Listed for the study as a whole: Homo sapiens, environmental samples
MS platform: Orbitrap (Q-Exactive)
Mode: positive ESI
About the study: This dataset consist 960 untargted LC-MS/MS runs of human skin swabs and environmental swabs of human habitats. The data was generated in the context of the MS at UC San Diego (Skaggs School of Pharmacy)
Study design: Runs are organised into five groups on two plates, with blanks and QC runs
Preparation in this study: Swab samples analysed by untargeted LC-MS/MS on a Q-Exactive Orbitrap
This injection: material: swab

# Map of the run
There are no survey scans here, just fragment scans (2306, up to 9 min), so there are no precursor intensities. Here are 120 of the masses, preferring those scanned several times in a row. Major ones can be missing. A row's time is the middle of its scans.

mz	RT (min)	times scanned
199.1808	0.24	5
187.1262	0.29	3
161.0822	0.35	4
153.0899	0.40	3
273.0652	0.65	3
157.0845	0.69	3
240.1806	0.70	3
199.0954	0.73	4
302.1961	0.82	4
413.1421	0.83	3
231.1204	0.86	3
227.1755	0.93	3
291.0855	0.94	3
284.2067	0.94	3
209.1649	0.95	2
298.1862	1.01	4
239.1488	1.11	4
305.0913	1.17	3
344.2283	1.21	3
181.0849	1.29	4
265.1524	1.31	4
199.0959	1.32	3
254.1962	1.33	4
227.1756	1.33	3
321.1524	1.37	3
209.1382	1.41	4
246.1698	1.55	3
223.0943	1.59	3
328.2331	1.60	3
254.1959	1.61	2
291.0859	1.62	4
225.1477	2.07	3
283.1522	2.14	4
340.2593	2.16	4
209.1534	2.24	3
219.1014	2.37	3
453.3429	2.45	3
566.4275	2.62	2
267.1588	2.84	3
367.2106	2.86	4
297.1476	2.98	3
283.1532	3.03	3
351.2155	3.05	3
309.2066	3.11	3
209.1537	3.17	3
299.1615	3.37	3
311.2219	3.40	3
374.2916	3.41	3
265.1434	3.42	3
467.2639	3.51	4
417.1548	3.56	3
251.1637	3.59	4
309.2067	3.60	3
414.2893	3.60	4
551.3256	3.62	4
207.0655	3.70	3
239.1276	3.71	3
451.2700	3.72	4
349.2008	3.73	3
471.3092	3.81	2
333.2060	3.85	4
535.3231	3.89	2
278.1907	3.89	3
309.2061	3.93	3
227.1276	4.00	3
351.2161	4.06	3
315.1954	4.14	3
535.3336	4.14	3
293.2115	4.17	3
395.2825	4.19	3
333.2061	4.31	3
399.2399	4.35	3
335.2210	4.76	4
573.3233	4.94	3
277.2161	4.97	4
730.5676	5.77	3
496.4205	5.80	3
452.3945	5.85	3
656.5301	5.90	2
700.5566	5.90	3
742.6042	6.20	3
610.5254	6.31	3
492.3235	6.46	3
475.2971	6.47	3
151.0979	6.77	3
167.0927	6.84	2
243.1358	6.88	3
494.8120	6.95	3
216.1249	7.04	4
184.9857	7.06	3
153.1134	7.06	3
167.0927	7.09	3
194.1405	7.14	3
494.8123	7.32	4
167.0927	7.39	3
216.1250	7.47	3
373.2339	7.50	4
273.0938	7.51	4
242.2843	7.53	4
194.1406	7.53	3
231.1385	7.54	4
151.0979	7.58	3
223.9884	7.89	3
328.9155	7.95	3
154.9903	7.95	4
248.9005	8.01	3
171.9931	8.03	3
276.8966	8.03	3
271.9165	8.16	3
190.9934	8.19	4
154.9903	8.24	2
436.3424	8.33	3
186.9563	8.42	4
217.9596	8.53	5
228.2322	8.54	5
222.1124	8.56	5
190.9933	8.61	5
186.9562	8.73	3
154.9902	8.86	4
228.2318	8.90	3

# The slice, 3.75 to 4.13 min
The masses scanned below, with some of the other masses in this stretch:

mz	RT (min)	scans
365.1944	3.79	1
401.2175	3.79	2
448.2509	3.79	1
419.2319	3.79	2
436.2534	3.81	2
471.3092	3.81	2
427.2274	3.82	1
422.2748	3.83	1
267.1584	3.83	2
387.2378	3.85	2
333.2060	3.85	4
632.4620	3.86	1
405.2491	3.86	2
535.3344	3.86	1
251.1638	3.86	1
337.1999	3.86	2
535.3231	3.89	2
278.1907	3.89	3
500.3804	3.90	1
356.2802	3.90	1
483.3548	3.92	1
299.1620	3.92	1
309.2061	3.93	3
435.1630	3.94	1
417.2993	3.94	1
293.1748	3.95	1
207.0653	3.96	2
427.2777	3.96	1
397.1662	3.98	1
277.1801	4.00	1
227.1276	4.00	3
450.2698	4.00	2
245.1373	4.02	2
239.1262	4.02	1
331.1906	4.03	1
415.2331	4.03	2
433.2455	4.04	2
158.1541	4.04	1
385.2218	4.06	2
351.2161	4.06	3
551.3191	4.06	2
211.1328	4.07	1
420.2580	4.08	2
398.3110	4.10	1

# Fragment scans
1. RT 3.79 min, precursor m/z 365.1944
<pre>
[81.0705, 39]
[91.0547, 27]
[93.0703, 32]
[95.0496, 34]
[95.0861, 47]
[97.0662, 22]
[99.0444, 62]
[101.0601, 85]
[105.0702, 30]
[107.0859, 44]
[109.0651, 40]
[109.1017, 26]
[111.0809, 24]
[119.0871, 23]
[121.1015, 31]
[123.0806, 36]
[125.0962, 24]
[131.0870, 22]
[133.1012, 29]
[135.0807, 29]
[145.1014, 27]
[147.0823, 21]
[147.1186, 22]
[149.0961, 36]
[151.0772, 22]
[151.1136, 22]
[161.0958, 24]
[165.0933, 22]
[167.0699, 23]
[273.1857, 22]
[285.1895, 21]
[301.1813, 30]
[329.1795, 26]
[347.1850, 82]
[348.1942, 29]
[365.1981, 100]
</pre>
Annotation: Best ion formula, uncertain: C20H29O6+.
Peak assignments:
- 81.0705 C6H9+
- 91.0547 C7H7+
- 93.0703 C7H9+
- 95.0496 C6H7O+
- 95.0861 C7H11+
- 99.0444 C5H7O2+
- 101.0601 C5H9O2+
- 105.0702 C8H9+
- 107.0859 C8H11+
- 109.0651 C7H9O+
- 109.1017 C8H13+
- 111.0809 C7H11O+
- 121.1015 C9H13+
- 123.0806 C8H11O+
- 125.0962 C8H13O+
- 135.0807 C9H11O+
- 145.1014 C11H13+
- 149.0961 C10H13O+
- 161.0958 C11H13O+
- 167.0699 C9H11O3+ loss of C11H18O3
- 273.1857 C18H25O2+ loss of C2H4O4
- 301.1813 C19H25O3+ loss of CH2O2 + H2O
- 347.1850 C20H27O5+ loss of H2O
- 348.1942 C20H28O5+•
- 365.1981 C20H29O6+ precursor

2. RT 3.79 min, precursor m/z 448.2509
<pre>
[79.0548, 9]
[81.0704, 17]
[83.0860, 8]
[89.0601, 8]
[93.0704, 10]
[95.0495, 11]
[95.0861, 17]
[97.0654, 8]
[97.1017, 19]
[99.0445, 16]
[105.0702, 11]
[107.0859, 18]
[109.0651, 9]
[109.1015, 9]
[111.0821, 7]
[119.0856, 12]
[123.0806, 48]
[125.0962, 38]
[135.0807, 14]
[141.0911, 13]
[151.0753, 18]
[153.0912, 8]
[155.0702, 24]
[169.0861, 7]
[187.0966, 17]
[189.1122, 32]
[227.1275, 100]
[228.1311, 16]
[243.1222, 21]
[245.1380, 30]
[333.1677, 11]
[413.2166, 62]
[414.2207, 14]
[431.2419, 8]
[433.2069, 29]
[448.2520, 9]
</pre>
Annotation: Best ion formula, uncertain: C21H38NO9+.
Peak assignments:
- 79.0548 C6H7+
- 81.0704 C6H9+
- 83.0860 C6H11+
- 89.0601 C4H9O2+
- 93.0704 C7H9+
- 95.0495 C6H7O+
- 95.0861 C7H11+
- 97.0654 C6H9O+
- 97.1017 C7H13+
- 99.0445 C5H7O2+
- 105.0702 C8H9+
- 107.0859 C8H11+
- 109.0651 C7H9O+
- 109.1015 C8H13+
- 119.0856 C9H11+
- 123.0806 C8H11O+
- 125.0962 C8H13O+
- 135.0807 C9H11O+
- 141.0911 C8H13O2+
- 151.0753 C9H11O2+
- 153.0912 C9H13O2+
- 155.0702 C8H11O3+
- 169.0861 C9H13O3+
- 187.0966 C9H15O4+
- 189.1122 C9H17O4+
- 227.1275 C12H19O4+
- 243.1222 C12H19O5+
- 245.1380 C12H21O5+
- 413.2166 C21H33O8+ loss of H2O + NH3
- 448.2520 C21H38NO9+ precursor

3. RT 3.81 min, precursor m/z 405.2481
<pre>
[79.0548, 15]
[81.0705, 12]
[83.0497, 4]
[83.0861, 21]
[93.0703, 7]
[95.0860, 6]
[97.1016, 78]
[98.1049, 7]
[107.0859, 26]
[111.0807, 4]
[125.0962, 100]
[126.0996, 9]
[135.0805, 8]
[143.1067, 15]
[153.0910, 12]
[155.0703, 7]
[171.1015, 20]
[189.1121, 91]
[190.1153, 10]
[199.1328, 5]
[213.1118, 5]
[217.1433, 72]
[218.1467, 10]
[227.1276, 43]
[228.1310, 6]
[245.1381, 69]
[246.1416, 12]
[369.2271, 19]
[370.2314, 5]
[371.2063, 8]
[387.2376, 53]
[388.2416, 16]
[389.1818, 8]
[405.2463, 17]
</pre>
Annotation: Best ion formula, uncertain: C20H37O8+.
Peak assignments:
- 79.0548 C6H7+
- 81.0705 C6H9+
- 83.0497 C5H7O+
- 83.0861 C6H11+
- 93.0703 C7H9+
- 95.0860 C7H11+
- 97.1016 C7H13+
- 107.0859 C8H11+
- 111.0807 C7H11O+
- 125.0962 C8H13O+
- 135.0805 C9H11O+
- 143.1067 C8H15O2+
- 153.0910 C9H13O2+
- 155.0703 C8H11O3+
- 171.1015 C9H15O3+
- 189.1121 C9H17O4+
- 199.1328 C11H19O3+
- 213.1118 C11H17O4+ loss of C9H20O4
- 217.1433 C11H21O4+ loss of C9H16O4
- 227.1276 C12H19O4+ loss of C8H18O4
- 245.1381 C12H21O5+ loss of C8H16O3
- 369.2271 C20H33O6+ loss of 2 H2O
- 371.2063 C19H31O7+
- 387.2376 C20H35O7+ loss of H2O
- 405.2463 C20H37O8+ precursor

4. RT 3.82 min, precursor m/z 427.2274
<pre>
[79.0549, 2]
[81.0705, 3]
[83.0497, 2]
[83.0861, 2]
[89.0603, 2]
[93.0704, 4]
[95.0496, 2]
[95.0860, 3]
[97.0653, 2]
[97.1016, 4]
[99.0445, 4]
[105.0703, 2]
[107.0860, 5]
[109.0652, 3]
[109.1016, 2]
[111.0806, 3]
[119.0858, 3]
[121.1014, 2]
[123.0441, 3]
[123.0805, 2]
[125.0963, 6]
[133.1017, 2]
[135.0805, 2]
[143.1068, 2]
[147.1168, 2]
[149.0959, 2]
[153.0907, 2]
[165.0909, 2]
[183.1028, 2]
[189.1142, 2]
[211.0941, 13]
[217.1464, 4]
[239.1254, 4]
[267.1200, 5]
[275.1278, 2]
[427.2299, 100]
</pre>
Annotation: Best ion formula, uncertain: C20H36NaO8+.
Peak assignments:
- 79.0549 C6H7+
- 81.0705 C6H9+
- 83.0497 C5H7O+
- 83.0861 C6H11+
- 89.0603 C4H9O2+
- 93.0704 C7H9+
- 95.0496 C6H7O+
- 95.0860 C7H11+
- 97.0653 C6H9O+
- 97.1016 C7H13+
- 99.0445 C5H7O2+
- 105.0703 C8H9+
- 107.0860 C8H11+
- 109.0652 C7H9O+
- 109.1016 C8H13+
- 111.0806 C7H11O+
- 119.0858 C9H11+
- 121.1014 C9H13+
- 123.0441 C7H7O2+
- 123.0805 C8H11O+
- 125.0963 C8H13O+
- 135.0805 C9H11O+
- 143.1068 C8H15O2+
- 147.1168 C11H15+
- 149.0959 C10H13O+
- 153.0907 C9H13O2+
- 165.0909 C10H13O2+
- 183.1028 C10H15O3+
- 211.0941 C9H16NaO4+
- 239.1254 C11H20NaO4+ loss of C9H16O4
- 267.1200 C12H20NaO5+ loss of C8H16O3
- 427.2299 C20H36NaO8+ precursor

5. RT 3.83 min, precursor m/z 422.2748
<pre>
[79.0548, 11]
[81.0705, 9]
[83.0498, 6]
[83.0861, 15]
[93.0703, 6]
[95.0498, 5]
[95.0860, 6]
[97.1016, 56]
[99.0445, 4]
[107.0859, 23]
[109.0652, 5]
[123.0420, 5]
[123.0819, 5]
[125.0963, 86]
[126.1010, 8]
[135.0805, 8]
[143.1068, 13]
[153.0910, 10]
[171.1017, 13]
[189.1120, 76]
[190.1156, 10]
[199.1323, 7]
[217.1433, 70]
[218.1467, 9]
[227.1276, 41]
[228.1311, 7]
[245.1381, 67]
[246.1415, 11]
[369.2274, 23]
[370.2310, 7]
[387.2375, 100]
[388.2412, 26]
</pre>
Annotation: Best ion formula, uncertain: C20H40NO8+.
Peak assignments:
- 79.0548 C6H7+
- 81.0705 C6H9+
- 83.0498 C5H7O+
- 83.0861 C6H11+
- 93.0703 C7H9+
- 95.0498 C6H7O+
- 95.0860 C7H11+
- 97.1016 C7H13+
- 99.0445 C5H7O2+
- 107.0859 C8H11+
- 109.0652 C7H9O+
- 125.0963 C8H13O+
- 135.0805 C9H11O+
- 143.1068 C8H15O2+
- 153.0910 C9H13O2+
- 171.1017 C9H15O3+
- 189.1120 C9H17O4+
- 199.1323 C11H19O3+
- 217.1433 C11H21O4+
- 227.1276 C12H19O4+
- 245.1381 C12H21O5+ loss of C8H19NO3
- 369.2274 C20H33O6+ loss of 2 H2O + NH3
- 387.2375 C20H35O7+ loss of H2O + NH3

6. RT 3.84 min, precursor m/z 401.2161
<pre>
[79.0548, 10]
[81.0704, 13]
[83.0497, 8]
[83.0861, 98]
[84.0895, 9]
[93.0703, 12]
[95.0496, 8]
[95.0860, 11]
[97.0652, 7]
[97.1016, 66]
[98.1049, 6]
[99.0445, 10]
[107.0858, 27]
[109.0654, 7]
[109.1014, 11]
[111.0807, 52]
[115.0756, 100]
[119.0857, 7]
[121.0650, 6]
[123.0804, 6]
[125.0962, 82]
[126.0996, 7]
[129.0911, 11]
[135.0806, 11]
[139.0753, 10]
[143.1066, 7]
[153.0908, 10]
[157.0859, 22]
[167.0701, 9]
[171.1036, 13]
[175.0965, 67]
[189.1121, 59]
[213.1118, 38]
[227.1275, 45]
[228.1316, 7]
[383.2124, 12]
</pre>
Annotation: Candidate ion formulas, none certain: C20H33O8+, score 0.75. If right, neutral C20H32O8, [M+H]+. Assuming C20H33O8+: assigned ions: 227.1275 C12H19O4+, 213.1118 C11H17O4+, 189.1121 C9H17O4+, 175.0965 C8H15O4+, 167.0701 C9H11O3+, 157.0859 C8H13O3+, 153.0908 C9H13O2+, 143.1066 C8H15O2+, 139.0753 C8H11O2+, 135.0806 C9H11O+, 129.0911 C7H13O2+, 125.0962 C8H13O+, 123.0804 C8H11O+, 121.0650 C8H9O+, 119.0857 C9H11+, 115.0756 C6H11O2+, 111.0807 C7H11O+, 109.1014 C8H13+, 109.0654 C7H9O+, 107.0858 C8H11+, 99.0445 C5H7O2+, 97.1016 C7H13+, 97.0652 C6H9O+, 95.0860 C7H11+, 95.0496 C6H7O+, 93.0703 C7H9+, 83.0861 C6H11+, 83.0497 C5H7O+, 81.0704 C6H9+, 79.0548 C6H7+.

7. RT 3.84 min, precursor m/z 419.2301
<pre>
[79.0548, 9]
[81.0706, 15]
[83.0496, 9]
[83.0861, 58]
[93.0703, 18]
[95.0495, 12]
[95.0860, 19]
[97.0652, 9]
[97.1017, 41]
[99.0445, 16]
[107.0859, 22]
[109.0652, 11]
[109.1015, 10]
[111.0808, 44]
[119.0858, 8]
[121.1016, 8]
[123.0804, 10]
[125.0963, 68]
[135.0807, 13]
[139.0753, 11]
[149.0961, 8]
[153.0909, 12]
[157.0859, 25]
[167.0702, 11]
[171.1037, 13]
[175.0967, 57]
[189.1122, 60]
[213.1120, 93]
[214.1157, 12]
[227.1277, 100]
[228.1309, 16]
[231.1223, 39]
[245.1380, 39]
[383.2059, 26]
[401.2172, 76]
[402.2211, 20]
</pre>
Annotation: Best ion formula, uncertain: C20H35O9+.
Peak assignments:
- 79.0548 C6H7+
- 81.0706 C6H9+
- 83.0496 C5H7O+
- 83.0861 C6H11+
- 93.0703 C7H9+
- 95.0495 C6H7O+
- 95.0860 C7H11+
- 97.0652 C6H9O+
- 97.1017 C7H13+
- 99.0445 C5H7O2+
- 107.0859 C8H11+
- 109.0652 C7H9O+
- 109.1015 C8H13+
- 111.0808 C7H11O+
- 119.0858 C9H11+
- 121.1016 C9H13+
- 123.0804 C8H11O+
- 125.0963 C8H13O+
- 135.0807 C9H11O+
- 139.0753 C8H11O2+
- 149.0961 C10H13O+
- 153.0909 C9H13O2+
- 157.0859 C8H13O3+
- 167.0702 C9H11O3+
- 175.0967 C8H15O4+
- 189.1122 C9H17O4+
- 213.1120 C11H17O4+
- 227.1277 C12H19O4+ loss of C8H16O5
- 231.1223 C11H19O5+ loss of C9H16O4
- 245.1380 C12H21O5+ loss of C8H14O4
- 383.2059 C20H31O7+ loss of 2 H2O
- 401.2172 C20H33O8+ loss of H2O

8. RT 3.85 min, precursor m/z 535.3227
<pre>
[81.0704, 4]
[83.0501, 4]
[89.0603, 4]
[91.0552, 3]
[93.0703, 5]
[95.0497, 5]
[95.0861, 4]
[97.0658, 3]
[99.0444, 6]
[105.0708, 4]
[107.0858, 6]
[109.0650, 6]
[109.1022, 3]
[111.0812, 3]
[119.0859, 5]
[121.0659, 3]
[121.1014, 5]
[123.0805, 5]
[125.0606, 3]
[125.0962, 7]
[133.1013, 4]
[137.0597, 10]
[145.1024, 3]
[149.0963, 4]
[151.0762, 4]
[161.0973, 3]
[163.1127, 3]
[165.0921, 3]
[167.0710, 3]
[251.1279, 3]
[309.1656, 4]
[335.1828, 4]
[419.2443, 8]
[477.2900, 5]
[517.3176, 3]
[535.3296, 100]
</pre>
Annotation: Low-mass fragments fit 165.0921 C10H13O2+, 163.1127 C11H15O+, 151.0762 C9H11O2+, 149.0963 C10H13O+, 125.0606 C7H9O2+, 121.1014 C9H13+, 119.0859 C9H11+, 111.0812 C7H11O+, 109.1022 C8H13+, 109.0650 C7H9O+, 107.0858 C8H11+, 105.0708 C8H9+, 99.0444 C5H7O2+, 97.0658 C6H9O+, 95.0861 C7H11+, 95.0497 C6H7O+, 93.0703 C7H9+, 91.0552 C7H7+, 89.0603 C4H9O2+, 83.0501 C5H7O+, 81.0704 C6H9+. Candidate ion formulas, none certain: C25H47N2O10+, score 0.27.

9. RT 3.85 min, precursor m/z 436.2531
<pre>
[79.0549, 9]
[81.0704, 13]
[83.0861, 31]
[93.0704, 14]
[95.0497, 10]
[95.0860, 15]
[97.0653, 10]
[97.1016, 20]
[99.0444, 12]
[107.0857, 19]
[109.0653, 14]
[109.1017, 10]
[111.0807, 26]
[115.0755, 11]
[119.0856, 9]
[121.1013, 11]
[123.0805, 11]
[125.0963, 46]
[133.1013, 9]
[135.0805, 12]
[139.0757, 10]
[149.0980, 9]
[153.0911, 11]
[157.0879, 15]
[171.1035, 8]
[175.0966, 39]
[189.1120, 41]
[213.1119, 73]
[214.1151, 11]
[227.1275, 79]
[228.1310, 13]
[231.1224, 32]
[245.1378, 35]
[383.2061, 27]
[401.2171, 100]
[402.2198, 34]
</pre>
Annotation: Best ion formula, uncertain: C20H38NO9+.
Peak assignments:
- 79.0549 C6H7+
- 81.0704 C6H9+
- 83.0861 C6H11+
- 93.0704 C7H9+
- 95.0497 C6H7O+
- 95.0860 C7H11+
- 97.0653 C6H9O+
- 97.1016 C7H13+
- 99.0444 C5H7O2+
- 107.0857 C8H11+
- 109.0653 C7H9O+
- 109.1017 C8H13+
- 111.0807 C7H11O+
- 115.0755 C6H11O2+
- 119.0856 C9H11+
- 121.1013 C9H13+
- 123.0805 C8H11O+
- 125.0963 C8H13O+
- 135.0805 C9H11O+
- 139.0757 C8H11O2+
- 153.0911 C9H13O2+
- 157.0879 C11H11N+•
- 175.0966 C8H15O4+
- 189.1120 C9H17O4+
- 213.1119 C11H17O4+
- 227.1275 C12H19O4+
- 231.1224 C11H19O5+
- 245.1378 C12H21O5+ loss of C8H17NO4
- 383.2061 C20H31O7+ loss of 2 H2O + NH3
- 401.2171 C20H33O8+ loss of H2O + NH3

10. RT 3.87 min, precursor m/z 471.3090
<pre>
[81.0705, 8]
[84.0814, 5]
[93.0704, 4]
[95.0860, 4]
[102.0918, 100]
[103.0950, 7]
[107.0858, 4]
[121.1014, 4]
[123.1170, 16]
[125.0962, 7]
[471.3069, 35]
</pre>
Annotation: Best ion formula, uncertain: C24H43N2O7+. This scan alone may not settle the call.
Peak assignments:
- 81.0705 C6H9+
- 84.0814 C5H10N+
- 93.0704 C7H9+
- 95.0860 C7H11+
- 102.0918 C5H12NO+
- 107.0858 C8H11+
- 121.1014 C9H13+
- 123.1170 C9H15+
- 125.0962 C8H13O+
- 471.3069 C24H43N2O7+ precursor

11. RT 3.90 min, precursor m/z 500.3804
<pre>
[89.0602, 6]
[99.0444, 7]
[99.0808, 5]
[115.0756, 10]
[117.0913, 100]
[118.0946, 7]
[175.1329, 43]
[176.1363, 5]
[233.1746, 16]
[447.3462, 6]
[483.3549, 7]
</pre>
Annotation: Likely PPG (8), CC(O)COC(C)COC(C)COC(C)COC(C)COC(C)COC(C)COC(C)CO (C24H50O9, [M+NH4]+).
Peak assignments:
- 89.0602 C4H9O2+
- 99.0444 C5H7O2+
- 99.0808 C6H11O+
- 115.0756 C6H11O2+
- 117.0913 C6H13O2+
- 175.1329 C9H19O3+
- 233.1746 C12H25O4+
- 483.3549 C24H51O9+ loss of NH3
Candidates for C24H50O9 [M+NH4]+, with the chance of each:
- 0.74 PPG (8), CC(O)COC(C)COC(C)COC(C)COC(C)COC(C)COC(C)COC(C)CO
- 0.05 OCCCOCCCOCCCOCCCOCCCOCCCOCCCOCCCO
- 0.04 CC(O)COC(C)COC(C)COC(C)COCC(C)OCC(C)OCC(C)OCC(C)O
- 0.17 other

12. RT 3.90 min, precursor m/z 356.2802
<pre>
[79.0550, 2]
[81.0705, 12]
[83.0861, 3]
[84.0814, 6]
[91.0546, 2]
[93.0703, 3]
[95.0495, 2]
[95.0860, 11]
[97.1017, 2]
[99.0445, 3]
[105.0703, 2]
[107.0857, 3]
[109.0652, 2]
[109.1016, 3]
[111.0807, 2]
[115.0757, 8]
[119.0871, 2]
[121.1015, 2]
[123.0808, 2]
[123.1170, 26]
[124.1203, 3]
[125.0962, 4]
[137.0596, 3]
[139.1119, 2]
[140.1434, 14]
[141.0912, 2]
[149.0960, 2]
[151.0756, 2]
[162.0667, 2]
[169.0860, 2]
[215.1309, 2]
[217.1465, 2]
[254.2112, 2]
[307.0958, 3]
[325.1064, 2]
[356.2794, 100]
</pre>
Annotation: Best ion formula, uncertain: C20H38NO4+. This scan alone may not settle the call.
Peak assignments:
- 79.0550 C6H7+
- 81.0705 C6H9+
- 83.0861 C6H11+
- 91.0546 C7H7+
- 93.0703 C7H9+
- 95.0495 C6H7O+
- 95.0860 C7H11+
- 97.1017 C7H13+
- 99.0445 C5H7O2+
- 105.0703 C8H9+
- 107.0857 C8H11+
- 109.0652 C7H9O+
- 109.1016 C8H13+
- 111.0807 C7H11O+
- 115.0757 C6H11O2+
- 121.1015 C9H13+
- 123.0808 C8H11O+
- 123.1170 C9H15+
- 125.0962 C8H13O+
- 137.0596 C8H9O2+
- 139.1119 C9H15O+
- 141.0912 C8H13O2+
- 149.0960 C10H13O+
- 151.0756 C9H11O2+
- 169.0860 C9H13O3+ loss of C11H25NO
- 254.2112 C15H28NO2+ loss of C5H10O2
- 356.2794 C20H38NO4+ precursor

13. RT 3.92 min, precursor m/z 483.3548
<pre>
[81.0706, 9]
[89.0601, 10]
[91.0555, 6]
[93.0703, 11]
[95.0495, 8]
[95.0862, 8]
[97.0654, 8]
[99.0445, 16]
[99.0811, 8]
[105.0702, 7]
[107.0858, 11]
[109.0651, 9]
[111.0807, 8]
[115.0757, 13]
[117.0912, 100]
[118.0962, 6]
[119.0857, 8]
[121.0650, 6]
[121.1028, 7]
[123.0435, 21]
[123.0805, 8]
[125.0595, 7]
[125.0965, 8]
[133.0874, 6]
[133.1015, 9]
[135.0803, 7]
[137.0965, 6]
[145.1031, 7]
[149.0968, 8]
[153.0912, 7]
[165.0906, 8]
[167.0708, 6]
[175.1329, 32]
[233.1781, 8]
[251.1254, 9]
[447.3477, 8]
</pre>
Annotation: Elutes with scan 11, and the two masses fit one molecule, C24H50O9, as [M+NH4]+ there and [M+H]+ here. [M+H]+ of C24H50O9; best candidate, uncertain: PPG (8), CC(O)COC(C)COC(C)COC(C)COC(C)COC(C)COC(C)COC(C)CO. This scan alone may not settle the call.
Peak assignments:
- 81.0706 C6H9+
- 89.0601 C4H9O2+
- 93.0703 C7H9+
- 95.0495 C6H7O+
- 95.0862 C7H11+
- 97.0654 C6H9O+
- 99.0445 C5H7O2+
- 99.0811 C6H11O+
- 105.0702 C8H9+
- 107.0858 C8H11+
- 109.0651 C7H9O+
- 111.0807 C7H11O+
- 115.0757 C6H11O2+
- 117.0912 C6H13O2+
- 119.0857 C9H11+
- 121.0650 C8H9O+
- 123.0435 C7H7O2+
- 123.0805 C8H11O+
- 125.0595 C7H9O2+
- 125.0965 C8H13O+
- 135.0803 C9H11O+
- 137.0965 C9H13O+
- 149.0968 C10H13O+
- 153.0912 C9H13O2+
- 165.0906 C10H13O2+
- 167.0708 C9H11O3+
- 175.1329 C9H19O3+
Candidates for C24H50O9 [M+H]+, with the chance of each:
- 0.55 PPG (8), CC(O)COC(C)COC(C)COC(C)COC(C)COC(C)COC(C)COC(C)CO
- 0.03 OCCCOCCCOCCCOCCCOCCCOCCCOCCCOCCCO
- 0.42 other

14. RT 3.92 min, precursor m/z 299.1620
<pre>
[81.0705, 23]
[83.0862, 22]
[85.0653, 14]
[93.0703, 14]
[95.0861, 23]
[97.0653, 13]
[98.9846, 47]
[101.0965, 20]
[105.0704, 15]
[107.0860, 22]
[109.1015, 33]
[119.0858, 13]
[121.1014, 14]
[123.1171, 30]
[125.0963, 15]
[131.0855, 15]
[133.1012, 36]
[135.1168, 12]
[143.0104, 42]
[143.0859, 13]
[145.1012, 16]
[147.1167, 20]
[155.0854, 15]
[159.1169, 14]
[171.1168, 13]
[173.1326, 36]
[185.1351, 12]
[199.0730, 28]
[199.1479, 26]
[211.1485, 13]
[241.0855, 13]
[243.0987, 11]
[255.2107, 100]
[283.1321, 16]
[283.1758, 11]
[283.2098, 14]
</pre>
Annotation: Best ion formula, uncertain: C17H24NaO3+.
Peak assignments:
- 81.0705 C6H9+
- 83.0862 C6H11+
- 85.0653 C5H9O+
- 93.0703 C7H9+
- 95.0861 C7H11+
- 97.0653 C6H9O+
- 101.0965 C6H13O+ loss of C11H11NaO2
- 105.0704 C8H9+ loss of C9H15NaO3
- 107.0860 C8H11+ loss of C9H13NaO3
- 109.1015 C8H13+ loss of C9H11NaO3
- 119.0858 C9H11+ loss of C8H13NaO3
- 121.1014 C9H13+ loss of C8H11NaO3
- 123.1171 C9H15+ loss of C8H9NaO3
- 125.0963 C8H13O+ loss of C9H11NaO2
- 131.0855 C10H11+ loss of C7H13NaO3
- 135.1168 C10H15+ loss of C7H9NaO3
- 143.0104 C7H4NaO2+ loss of C10H20O
- 143.0859 C11H11+ loss of C6H13NaO3
- 145.1012 C11H13+ loss of C6H11NaO3
- 147.1167 C11H15+ loss of C6H9NaO3
- 155.0854 C12H11+
- 159.1169 C12H15+ loss of C5H9NaO3
- 171.1168 C13H15+ loss of C4H9NaO3
- 173.1326 C13H17+ loss of C4H7NaO3
- 199.0730 C11H12NaO2+ loss of C6H12O
- 199.1479 C15H19+ loss of C2H5NaO3
- 211.1485 C16H19+
- 243.0987 C13H16NaO3+ loss of C4H8
- 283.1321 C16H20NaO3+ loss of CH4

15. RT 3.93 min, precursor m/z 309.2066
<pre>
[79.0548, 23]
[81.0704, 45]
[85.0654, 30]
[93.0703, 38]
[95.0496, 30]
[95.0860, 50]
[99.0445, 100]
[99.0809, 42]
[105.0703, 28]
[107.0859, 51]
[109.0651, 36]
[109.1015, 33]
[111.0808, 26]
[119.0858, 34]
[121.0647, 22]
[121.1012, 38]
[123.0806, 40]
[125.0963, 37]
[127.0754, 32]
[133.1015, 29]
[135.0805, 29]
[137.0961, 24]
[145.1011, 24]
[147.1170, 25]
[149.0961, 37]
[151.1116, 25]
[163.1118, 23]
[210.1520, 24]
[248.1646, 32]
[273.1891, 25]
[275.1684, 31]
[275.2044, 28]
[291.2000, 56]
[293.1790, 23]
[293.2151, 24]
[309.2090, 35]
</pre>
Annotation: Ion formula C18H29O4+; adduct and structure open.
Peak assignments:
- 79.0548 C6H7+
- 81.0704 C6H9+
- 85.0654 C5H9O+
- 93.0703 C7H9+
- 95.0496 C6H7O+
- 95.0860 C7H11+
- 99.0445 C5H7O2+
- 99.0809 C6H11O+
- 105.0703 C8H9+
- 107.0859 C8H11+
- 109.0651 C7H9O+
- 109.1015 C8H13+
- 111.0808 C7H11O+ loss of C11H18O3
- 119.0858 C9H11+ loss of C9H18O4
- 121.0647 C8H9O+ loss of C10H20O3
- 121.1012 C9H13+ loss of C9H16O4
- 123.0806 C8H11O+ loss of C10H18O3
- 125.0963 C8H13O+ loss of C10H16O3
- 127.0754 C7H11O2+ loss of C11H18O2
- 135.0805 C9H11O+ loss of C9H18O3
- 137.0961 C9H13O+ loss of C9H16O3
- 145.1011 C11H13+ loss of C7H16O4
- 147.1170 C11H15+ loss of C7H14O4
- 149.0961 C10H13O+ loss of C8H16O3
- 151.1116 C10H15O+ loss of C8H14O3
- 163.1118 C11H15O+ loss of C7H14O3
- 309.2090 C18H29O4+ precursor

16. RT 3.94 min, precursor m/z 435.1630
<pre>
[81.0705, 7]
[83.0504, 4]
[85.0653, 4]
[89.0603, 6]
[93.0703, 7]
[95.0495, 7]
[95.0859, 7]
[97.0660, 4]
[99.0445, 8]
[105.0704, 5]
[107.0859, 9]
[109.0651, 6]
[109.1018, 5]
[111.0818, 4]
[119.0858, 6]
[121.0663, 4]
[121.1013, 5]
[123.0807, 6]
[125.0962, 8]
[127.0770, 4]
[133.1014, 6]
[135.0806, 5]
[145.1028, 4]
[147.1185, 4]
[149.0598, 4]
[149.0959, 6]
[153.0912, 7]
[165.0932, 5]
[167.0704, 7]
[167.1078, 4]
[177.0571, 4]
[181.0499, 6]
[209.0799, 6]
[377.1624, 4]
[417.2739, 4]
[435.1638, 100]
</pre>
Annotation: Best ion formula, uncertain: C22H27O9+. Another ion of the same compound would help confirm this.
Peak assignments:
- 81.0705 C6H9+
- 85.0653 C5H9O+
- 89.0603 C4H9O2+
- 93.0703 C7H9+
- 95.0495 C6H7O+
- 95.0859 C7H11+
- 99.0445 C5H7O2+
- 105.0704 C8H9+
- 107.0859 C8H11+
- 109.0651 C7H9O+
- 109.1018 C8H13+
- 119.0858 C9H11+
- 121.1013 C9H13+
- 123.0807 C8H11O+
- 125.0962 C8H13O+
- 135.0806 C9H11O+
- 149.0598 C9H9O2+
- 149.0959 C10H13O+
- 153.0912 C9H13O2+
- 167.0704 C9H11O3+
- 167.1078 C10H15O2+
- 181.0499 C9H9O4+
- 209.0799 C11H13O4+
- 435.1638 C22H27O9+ precursor

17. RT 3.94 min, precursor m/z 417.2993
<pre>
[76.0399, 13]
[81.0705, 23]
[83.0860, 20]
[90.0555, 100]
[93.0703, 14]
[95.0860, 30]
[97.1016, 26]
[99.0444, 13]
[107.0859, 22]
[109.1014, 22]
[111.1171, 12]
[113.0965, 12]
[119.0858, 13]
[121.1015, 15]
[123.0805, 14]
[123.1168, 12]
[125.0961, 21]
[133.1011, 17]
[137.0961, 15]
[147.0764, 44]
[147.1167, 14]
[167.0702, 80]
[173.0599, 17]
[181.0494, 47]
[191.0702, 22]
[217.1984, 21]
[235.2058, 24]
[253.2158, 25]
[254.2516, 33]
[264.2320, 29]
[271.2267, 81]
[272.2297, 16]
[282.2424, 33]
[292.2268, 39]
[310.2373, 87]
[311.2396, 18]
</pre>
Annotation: Best ion formula, uncertain: C26H41O4+. Another ion of the same compound would help confirm this.
Peak assignments:
- 81.0705 C6H9+
- 83.0860 C6H11+
- 93.0703 C7H9+
- 95.0860 C7H11+
- 97.1016 C7H13+
- 99.0444 C5H7O2+
- 107.0859 C8H11+
- 109.1014 C8H13+
- 111.1171 C8H15+
- 113.0965 C7H13O+
- 119.0858 C9H11+
- 121.1015 C9H13+
- 123.0805 C8H11O+
- 123.1168 C9H15+
- 125.0961 C8H13O+
- 137.0961 C9H13O+
- 147.1167 C11H15+
- 167.0702 C9H11O3+
- 173.0599 C11H9O2+
- 181.0494 C9H9O4+
- 191.0702 C11H11O3+
- 235.2058 C16H27O+ loss of C10H14O3
- 253.2158 C16H29O2+ loss of C10H12O2
- 271.2267 C16H31O3+ loss of C10H10O

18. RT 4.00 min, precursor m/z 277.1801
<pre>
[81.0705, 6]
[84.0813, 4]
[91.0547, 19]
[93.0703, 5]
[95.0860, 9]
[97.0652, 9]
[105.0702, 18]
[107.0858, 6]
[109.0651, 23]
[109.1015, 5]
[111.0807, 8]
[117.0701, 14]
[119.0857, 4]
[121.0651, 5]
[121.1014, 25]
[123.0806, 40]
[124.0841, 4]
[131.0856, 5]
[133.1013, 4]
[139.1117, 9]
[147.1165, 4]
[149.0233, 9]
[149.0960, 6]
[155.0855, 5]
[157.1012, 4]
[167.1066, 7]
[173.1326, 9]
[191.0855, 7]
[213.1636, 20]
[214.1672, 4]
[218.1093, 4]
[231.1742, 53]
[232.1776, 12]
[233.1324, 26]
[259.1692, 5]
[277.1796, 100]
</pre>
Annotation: [M+H]+ of C17H24O3; best candidate, uncertain: 13-Keto-8(14)-Podocarpen-18-oic acid, CC1(C(=O)O)CCCC2(C)C3CCC(=O)C=C3CCC12.
Peak assignments:
- 81.0705 C6H9+ loss of C11H16O3
- 91.0547 C7H7+ loss of C10H18O3
- 93.0703 C7H9+ loss of C10H16O3
- 95.0860 C7H11+ loss of C10H14O3
- 97.0652 C6H9O+ loss of C11H16O2
- 105.0702 C8H9+ loss of C9H16O3
- 107.0858 C8H11+ loss of C9H14O3
- 109.0651 C7H9O+ loss of C10H16O2
- 109.1015 C8H13+ loss of C9H12O3
- 111.0807 C7H11O+ loss of C10H14O2
- 117.0701 C9H9+ loss of C8H16O3
- 119.0857 C9H11+ loss of C8H14O3
- 121.0651 C8H9O+ loss of C9H16O2
- 121.1014 C9H13+ loss of C8H12O3
- 123.0806 C8H11O+ loss of C9H14O2
- 131.0856 C10H11+ loss of C7H14O3
- 139.1117 C9H15O+ loss of C8H10O2
- 147.1165 C11H15+ loss of C6H10O3
- 149.0233 C8H5O3+ loss of C9H20
- 149.0960 C10H13O+ loss of C7H12O2
- 157.1012 C12H13+ loss of C5H12O3
- 167.1066 C10H15O2+ loss of C7H10O
- 173.1326 C13H17+ loss of C4H8O3
- 213.1636 C16H21+ loss of CH2O2 + H2O
- 231.1742 C16H23O+ loss of CH2O2
- 259.1692 C17H23O2+ loss of H2O
- 277.1796 C17H25O3+ precursor
Candidates for C17H24O3 [M+H]+, with the chance of each:
- 0.60 13-Keto-8(14)-Podocarpen-18-oic acid, CC1(C(=O)O)CCCC2(C)C3CCC(=O)C=C3CCC12
- 0.40 other

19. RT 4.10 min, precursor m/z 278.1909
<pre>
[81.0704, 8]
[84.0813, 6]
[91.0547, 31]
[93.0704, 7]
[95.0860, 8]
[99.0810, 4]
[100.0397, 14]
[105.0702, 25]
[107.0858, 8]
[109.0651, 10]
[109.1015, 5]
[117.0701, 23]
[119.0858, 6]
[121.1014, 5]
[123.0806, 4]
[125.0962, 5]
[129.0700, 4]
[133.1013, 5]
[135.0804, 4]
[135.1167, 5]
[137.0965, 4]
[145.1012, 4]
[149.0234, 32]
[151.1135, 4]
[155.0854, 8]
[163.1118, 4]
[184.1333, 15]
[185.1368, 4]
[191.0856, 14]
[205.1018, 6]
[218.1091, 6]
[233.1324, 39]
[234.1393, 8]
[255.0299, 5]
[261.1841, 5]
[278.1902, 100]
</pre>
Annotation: Ion formula C20H24N+; adduct and structure open.
Peak assignments:
- 81.0704 C6H9+ loss of C14H15N
- 84.0813 C5H10N+ loss of C15H14
- 91.0547 C7H7+ loss of C13H17N
- 93.0704 C7H9+ loss of C13H15N
- 95.0860 C7H11+ loss of C13H13N
- 105.0702 C8H9+ loss of C12H15N
- 107.0858 C8H11+ loss of C12H13N
- 109.1015 C8H13+ loss of C12H11N
- 117.0701 C9H9+ loss of C11H15N
- 119.0858 C9H11+ loss of C11H13N
- 121.1014 C9H13+ loss of C11H11N
- 129.0700 C10H9+ loss of C10H15N
- 135.1167 C10H15+ loss of C10H9N
- 145.1012 C11H13+ loss of C9H11N
- 155.0854 C12H11+ loss of C8H13N
- 191.0856 C15H11+ loss of C5H13N
- 205.1018 C16H13+ loss of C4H11N
- 218.1091 C17H14+•
- 233.1324 C18H17+ loss of C2H7N
- 234.1393 C18H18+•
- 278.1902 C20H24N+ precursor

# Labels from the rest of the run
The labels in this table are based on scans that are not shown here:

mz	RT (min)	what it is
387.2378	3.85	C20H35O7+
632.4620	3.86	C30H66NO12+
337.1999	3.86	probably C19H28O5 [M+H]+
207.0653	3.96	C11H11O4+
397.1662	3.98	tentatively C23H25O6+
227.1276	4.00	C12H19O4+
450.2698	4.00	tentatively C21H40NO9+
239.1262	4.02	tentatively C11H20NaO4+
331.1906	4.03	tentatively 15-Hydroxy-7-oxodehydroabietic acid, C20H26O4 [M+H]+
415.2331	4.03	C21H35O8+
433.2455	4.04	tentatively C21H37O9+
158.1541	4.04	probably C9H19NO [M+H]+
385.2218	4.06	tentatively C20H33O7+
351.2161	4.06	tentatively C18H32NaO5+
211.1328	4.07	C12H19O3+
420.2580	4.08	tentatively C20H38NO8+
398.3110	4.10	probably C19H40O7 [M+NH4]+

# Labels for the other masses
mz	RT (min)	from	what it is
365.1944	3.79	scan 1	tentatively C20H29O6+
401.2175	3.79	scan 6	unknown
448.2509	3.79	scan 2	tentatively C21H38NO9+
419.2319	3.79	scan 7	tentatively C20H35O9+
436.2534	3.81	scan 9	tentatively C20H38NO9+
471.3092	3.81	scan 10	tentatively C24H43N2O7+
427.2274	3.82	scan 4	tentatively C20H36NaO8+
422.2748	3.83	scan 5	tentatively C20H40NO8+
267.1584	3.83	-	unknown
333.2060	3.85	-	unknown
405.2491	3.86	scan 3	tentatively C20H37O8+
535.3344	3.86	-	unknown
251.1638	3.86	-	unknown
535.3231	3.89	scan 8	unknown
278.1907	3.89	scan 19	C20H24N+
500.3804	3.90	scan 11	likely PPG (8), C24H50O9 [M+NH4]+, usually a lab contaminant
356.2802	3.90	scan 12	tentatively C20H38NO4+
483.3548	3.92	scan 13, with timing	probably [M+H]+ of the molecule that gives 500.3804 (likely PPG (8)), usually a lab contaminant
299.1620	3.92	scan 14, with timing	probably [M+Na]+ of the molecule that gives 277.1801 (tentatively 13-Keto-8(14)-Podocarpen-18-oic acid)
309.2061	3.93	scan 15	C18H29O4+
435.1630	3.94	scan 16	tentatively C22H27O9+
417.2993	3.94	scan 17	tentatively C26H41O4+
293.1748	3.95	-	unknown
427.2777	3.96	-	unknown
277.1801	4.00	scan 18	tentatively 13-Keto-8(14)-Podocarpen-18-oic acid, C17H24O3 [M+H]+
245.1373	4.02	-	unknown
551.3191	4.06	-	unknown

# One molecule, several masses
- At 3.90 min, 2 masses probably come from one molecule, likely PPG (8) (C24H50O9), usually a lab contaminant: 500.3804 [M+NH4]+ and 483.3548 [M+H]+.
- At 4.00 min, 2 masses probably come from one molecule, tentatively 13-Keto-8(14)-Podocarpen-18-oic acid (C17H24O3): 277.1801 [M+H]+ and 299.1620 [M+Na]+.